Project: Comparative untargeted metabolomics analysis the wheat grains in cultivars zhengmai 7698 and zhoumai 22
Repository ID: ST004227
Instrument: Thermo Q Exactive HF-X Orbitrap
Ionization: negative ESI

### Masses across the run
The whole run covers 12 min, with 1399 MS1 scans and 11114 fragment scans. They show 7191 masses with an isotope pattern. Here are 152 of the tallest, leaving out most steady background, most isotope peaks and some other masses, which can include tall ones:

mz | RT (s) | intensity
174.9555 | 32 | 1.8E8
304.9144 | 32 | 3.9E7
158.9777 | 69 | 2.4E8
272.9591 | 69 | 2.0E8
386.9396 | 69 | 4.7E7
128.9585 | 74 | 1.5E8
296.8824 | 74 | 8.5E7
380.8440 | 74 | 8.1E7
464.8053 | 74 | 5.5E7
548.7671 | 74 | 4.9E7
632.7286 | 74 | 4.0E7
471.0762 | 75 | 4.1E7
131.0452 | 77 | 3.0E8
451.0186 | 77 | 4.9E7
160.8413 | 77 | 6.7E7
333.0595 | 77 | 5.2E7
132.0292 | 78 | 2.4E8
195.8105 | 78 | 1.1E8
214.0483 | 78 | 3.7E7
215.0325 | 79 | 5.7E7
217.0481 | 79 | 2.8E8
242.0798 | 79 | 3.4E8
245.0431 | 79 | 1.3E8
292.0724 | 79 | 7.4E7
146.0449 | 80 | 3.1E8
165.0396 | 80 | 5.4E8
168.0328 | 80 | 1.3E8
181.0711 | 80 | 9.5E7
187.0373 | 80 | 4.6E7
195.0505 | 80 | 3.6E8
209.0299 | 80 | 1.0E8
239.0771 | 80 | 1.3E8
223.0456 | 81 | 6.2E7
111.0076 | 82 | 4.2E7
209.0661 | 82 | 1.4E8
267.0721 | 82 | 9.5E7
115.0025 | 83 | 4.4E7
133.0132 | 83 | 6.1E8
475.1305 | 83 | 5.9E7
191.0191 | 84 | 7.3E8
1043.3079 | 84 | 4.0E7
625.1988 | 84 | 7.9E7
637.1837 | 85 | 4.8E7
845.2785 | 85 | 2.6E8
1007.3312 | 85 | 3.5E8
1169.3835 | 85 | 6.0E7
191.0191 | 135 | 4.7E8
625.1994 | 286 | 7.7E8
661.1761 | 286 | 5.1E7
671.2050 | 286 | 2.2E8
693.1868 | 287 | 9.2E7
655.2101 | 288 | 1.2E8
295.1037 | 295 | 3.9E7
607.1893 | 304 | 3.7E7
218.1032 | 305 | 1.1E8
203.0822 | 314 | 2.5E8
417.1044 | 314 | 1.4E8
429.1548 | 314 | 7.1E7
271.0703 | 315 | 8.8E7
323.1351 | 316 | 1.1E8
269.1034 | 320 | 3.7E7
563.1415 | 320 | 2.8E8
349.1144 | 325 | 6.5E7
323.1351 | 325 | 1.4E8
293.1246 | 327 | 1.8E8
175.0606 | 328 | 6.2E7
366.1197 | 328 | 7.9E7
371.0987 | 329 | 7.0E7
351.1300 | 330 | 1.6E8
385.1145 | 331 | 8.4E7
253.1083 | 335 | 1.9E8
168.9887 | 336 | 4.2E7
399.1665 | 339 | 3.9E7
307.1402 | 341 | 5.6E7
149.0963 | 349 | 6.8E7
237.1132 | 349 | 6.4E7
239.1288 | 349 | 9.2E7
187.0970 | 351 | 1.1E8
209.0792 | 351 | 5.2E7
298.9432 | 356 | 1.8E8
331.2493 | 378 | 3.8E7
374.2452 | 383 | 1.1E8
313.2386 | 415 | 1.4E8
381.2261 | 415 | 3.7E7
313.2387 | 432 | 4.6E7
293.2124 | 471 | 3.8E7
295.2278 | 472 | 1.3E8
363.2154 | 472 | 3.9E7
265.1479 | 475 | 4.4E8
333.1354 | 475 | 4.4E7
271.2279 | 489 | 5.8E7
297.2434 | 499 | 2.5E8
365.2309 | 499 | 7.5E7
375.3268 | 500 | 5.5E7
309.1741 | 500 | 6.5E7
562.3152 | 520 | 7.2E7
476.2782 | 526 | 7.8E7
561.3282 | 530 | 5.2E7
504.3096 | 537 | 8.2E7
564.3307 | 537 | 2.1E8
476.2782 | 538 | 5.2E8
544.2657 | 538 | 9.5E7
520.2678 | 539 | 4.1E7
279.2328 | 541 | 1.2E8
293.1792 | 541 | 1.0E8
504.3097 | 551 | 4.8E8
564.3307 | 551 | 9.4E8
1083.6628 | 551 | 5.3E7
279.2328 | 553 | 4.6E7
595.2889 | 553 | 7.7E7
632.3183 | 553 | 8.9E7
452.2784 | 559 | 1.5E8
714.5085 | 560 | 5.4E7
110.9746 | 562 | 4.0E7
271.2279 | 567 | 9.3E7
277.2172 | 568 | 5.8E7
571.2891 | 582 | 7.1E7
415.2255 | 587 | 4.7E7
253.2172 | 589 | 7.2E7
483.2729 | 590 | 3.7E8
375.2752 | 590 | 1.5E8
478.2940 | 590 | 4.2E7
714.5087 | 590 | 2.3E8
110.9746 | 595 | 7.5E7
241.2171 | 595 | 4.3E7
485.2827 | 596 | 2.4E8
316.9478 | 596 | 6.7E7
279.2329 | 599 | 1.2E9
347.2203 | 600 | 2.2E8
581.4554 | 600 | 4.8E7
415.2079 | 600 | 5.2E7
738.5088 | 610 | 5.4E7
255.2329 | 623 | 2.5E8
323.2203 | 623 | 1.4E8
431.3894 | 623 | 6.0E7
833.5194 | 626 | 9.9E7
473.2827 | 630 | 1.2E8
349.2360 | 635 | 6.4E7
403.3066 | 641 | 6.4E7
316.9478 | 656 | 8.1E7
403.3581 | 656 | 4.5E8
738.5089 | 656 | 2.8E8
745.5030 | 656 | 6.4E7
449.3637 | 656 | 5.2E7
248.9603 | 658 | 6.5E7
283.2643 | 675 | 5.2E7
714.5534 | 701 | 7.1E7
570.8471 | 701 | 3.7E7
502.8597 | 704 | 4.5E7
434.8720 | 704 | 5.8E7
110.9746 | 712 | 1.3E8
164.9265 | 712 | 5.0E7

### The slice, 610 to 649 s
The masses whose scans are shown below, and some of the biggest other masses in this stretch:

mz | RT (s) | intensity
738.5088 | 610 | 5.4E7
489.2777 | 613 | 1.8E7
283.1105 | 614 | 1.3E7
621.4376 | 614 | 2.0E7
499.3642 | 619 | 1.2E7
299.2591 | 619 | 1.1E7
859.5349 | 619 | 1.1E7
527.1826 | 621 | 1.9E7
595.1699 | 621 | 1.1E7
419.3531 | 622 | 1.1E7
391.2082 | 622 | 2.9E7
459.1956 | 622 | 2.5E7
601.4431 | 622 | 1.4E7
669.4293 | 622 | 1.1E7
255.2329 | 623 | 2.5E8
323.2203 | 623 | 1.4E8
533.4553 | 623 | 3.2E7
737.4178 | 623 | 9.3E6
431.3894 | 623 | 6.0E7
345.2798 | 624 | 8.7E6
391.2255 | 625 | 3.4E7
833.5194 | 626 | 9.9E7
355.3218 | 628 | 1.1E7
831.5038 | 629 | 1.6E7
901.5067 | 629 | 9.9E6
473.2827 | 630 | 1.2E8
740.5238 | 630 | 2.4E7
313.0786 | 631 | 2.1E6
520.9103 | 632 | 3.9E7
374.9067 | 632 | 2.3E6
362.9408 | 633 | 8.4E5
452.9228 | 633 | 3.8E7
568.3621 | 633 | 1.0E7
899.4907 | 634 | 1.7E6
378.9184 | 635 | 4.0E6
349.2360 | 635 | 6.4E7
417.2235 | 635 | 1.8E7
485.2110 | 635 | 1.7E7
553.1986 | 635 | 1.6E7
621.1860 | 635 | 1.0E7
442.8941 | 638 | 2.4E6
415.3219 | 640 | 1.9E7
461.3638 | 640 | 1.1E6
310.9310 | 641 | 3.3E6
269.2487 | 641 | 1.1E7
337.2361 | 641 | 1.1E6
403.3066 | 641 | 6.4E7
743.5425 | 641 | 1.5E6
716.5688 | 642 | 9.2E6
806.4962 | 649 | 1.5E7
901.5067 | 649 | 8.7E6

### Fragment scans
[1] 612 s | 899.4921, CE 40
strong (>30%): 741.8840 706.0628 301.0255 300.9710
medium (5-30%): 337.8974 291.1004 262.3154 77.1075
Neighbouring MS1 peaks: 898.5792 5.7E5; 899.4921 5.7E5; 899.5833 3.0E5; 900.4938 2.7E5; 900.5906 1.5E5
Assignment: Probably PI 34:3, C43H77O13P, as [M-H+HCOONa]-. This ion alone may not settle the call. Confidence 0.78.

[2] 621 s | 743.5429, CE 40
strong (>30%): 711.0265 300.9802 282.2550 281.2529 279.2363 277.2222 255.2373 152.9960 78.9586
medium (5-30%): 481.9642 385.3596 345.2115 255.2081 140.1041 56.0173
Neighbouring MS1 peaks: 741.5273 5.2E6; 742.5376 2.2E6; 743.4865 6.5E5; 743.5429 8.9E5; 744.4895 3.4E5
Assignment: Ion formula probably C41H77NO8P-. The selected precursor is its M+1 isotope peak.

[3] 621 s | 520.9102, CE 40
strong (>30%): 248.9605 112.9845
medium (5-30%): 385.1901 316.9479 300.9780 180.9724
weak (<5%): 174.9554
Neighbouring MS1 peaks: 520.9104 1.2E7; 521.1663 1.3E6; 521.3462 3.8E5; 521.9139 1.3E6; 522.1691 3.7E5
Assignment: Likely inorganic or metal-containing ion. Confidence 0.80.

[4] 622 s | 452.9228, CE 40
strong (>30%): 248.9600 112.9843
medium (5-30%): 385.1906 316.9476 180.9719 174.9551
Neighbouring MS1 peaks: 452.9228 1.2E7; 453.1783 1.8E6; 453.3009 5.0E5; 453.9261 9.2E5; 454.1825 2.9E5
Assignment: Likely inorganic or metal-containing ion. Confidence 0.80.

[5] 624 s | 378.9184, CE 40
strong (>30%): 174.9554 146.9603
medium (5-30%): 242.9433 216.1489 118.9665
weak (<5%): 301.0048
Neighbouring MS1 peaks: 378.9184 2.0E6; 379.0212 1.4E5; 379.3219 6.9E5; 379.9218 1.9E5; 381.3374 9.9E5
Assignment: Likely inorganic or metal-containing ion. Confidence 0.80.

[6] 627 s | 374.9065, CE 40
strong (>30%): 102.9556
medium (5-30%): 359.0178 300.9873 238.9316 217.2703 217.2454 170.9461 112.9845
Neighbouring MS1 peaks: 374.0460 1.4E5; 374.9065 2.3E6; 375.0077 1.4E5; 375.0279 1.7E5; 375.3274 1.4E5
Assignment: Reads as salt cluster ion (C5H5O10ClNa5-). This scan alone may not settle the call. Confidence 0.95.

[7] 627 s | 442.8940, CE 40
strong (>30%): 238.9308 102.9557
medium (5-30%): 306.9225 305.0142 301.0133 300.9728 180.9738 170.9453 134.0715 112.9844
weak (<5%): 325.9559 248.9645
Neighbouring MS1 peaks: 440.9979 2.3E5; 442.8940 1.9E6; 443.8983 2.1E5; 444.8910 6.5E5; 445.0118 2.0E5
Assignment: Likely inorganic or metal-containing ion. Confidence 0.80.

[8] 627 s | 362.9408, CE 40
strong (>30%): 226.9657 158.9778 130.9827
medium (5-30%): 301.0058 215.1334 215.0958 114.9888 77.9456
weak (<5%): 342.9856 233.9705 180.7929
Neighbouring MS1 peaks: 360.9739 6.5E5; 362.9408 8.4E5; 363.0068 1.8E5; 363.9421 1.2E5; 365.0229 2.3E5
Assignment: Likely inorganic or metal-containing ion. Confidence 0.80.

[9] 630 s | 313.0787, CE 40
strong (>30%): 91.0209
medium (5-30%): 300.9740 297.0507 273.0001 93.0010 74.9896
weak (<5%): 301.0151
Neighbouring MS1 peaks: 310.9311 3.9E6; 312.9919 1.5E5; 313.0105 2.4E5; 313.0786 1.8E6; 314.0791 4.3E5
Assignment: Formula candidates: C11H21O6S2- 0.47. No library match.

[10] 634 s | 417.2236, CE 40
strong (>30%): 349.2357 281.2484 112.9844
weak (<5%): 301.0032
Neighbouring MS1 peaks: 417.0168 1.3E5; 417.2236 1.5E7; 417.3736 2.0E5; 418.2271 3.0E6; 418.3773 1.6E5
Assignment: Ion formula probably C22H34NaO6-. This ion alone may not settle the call. Confidence 0.64.

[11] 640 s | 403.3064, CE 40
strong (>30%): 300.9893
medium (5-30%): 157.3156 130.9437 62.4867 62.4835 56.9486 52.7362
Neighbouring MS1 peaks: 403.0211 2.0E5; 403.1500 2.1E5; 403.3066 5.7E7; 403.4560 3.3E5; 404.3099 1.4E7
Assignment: Ion formula probably C22H43O6-. Some main peaks are unassigned, so the spectrum may be mixed.

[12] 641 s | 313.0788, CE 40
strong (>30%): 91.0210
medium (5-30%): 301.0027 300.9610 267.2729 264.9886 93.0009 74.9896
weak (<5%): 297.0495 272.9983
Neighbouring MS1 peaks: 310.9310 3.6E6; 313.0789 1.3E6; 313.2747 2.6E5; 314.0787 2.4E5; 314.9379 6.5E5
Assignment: Formula candidates: C11H21O6S2- 0.61. Top candidate: [M-H]- of C11H22O6S2. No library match.

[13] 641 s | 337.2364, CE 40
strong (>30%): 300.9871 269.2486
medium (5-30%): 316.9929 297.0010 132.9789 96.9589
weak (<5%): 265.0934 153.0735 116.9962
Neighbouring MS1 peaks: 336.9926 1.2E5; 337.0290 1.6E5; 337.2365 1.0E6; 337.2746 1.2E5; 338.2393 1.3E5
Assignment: Ion formula probably C18H34NaO4-. This ion alone may not settle the call.

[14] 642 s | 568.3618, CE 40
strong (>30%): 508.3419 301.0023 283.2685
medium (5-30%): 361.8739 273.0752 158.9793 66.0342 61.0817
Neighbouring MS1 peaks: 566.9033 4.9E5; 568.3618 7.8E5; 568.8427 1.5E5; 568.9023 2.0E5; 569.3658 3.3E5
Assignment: Composition C27H55NO9P-; not identified further.

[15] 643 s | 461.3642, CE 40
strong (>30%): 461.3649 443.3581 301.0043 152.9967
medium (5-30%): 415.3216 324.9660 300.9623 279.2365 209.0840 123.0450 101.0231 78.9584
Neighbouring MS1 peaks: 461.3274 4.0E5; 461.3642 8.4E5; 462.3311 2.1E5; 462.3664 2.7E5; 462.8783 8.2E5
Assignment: Formula: undetermined. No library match.

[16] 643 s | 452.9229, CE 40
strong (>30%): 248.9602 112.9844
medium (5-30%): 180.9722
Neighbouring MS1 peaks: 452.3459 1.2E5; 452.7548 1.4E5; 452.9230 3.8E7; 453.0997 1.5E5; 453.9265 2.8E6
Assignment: Likely inorganic or metal-containing ion. Confidence 0.80.

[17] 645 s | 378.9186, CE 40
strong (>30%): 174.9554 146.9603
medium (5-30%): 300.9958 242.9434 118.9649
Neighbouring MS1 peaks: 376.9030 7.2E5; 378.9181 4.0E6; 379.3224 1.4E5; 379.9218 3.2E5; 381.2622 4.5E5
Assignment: Likely inorganic or metal-containing ion. Confidence 0.80.

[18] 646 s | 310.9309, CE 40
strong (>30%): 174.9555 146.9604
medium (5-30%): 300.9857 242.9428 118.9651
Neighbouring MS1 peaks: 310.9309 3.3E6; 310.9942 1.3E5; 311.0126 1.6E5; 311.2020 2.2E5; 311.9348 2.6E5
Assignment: Likely inorganic or metal-containing ion. Confidence 0.80.

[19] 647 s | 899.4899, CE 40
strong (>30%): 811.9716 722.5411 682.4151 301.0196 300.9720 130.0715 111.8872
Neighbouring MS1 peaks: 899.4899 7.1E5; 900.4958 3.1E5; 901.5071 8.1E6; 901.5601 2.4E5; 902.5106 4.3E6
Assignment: Probably PI 34:3, C43H77O13P, as [M-H+HCOONa]-. This ion alone may not settle the call. Confidence 0.78.

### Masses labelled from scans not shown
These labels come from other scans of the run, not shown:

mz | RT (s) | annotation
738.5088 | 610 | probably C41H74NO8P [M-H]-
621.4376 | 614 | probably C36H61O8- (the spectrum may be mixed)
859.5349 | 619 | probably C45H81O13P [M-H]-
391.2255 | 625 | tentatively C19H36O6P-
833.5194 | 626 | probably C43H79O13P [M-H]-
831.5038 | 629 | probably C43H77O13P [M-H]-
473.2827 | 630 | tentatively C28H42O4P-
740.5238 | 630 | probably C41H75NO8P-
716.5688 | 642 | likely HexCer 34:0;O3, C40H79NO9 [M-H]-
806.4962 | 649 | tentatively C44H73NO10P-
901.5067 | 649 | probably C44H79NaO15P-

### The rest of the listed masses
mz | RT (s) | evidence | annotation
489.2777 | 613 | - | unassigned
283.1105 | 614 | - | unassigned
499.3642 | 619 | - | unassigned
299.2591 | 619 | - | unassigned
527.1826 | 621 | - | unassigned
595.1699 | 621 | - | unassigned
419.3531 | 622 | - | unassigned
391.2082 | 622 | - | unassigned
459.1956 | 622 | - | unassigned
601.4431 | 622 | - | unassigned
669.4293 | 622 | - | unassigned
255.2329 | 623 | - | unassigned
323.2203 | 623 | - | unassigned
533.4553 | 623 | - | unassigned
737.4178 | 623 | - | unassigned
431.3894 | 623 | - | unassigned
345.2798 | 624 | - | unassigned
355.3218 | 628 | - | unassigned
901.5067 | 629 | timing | probably [M-H+HCOONa]- of the molecule that gives 833.5194 (C43H79O13P)
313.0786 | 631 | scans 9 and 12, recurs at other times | unassigned (perhaps background, or a peak's tail)
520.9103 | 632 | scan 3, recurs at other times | probably an inorganic or metal-containing ion (perhaps background, or a peak's tail)
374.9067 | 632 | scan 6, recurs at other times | probably a salt cluster ion (perhaps background, or a peak's tail)
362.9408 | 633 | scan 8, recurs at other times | probably an inorganic or metal-containing ion (perhaps background, or a peak's tail)
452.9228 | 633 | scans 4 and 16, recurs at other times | probably an inorganic or metal-containing ion (perhaps background, or a peak's tail)
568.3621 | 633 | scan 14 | probably C27H55NO9P-
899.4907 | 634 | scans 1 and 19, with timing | probably [M-H+HCOONa]- of the molecule that gives 831.5038 (C43H77O13P)
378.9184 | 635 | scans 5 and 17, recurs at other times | probably an inorganic or metal-containing ion (perhaps background, or a peak's tail)
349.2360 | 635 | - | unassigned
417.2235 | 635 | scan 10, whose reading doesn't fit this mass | unassigned
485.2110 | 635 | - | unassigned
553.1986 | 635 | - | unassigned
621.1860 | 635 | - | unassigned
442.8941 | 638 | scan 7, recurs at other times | probably an inorganic or metal-containing ion (perhaps background, or a peak's tail)
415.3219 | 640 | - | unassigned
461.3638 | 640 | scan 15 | unassigned
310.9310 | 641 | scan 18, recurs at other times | probably an inorganic or metal-containing ion (perhaps background, or a peak's tail)
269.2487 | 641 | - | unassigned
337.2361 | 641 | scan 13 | tentatively C18H34NaO4-
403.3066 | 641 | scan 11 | tentatively C22H43O6- (the spectrum may be mixed)
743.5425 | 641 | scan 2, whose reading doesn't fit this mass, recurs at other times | unassigned (perhaps background, or a peak's tail)

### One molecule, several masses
- At 626 s, 2 masses probably come from one molecule, C43H79O13P: 833.5194 [M-H]- and 901.5067 [M-H+HCOONa]-.
- At 629 s, 2 masses probably come from one molecule, C43H77O13P: 831.5038 [M-H]- and 899.4907 [M-H+HCOONa]-.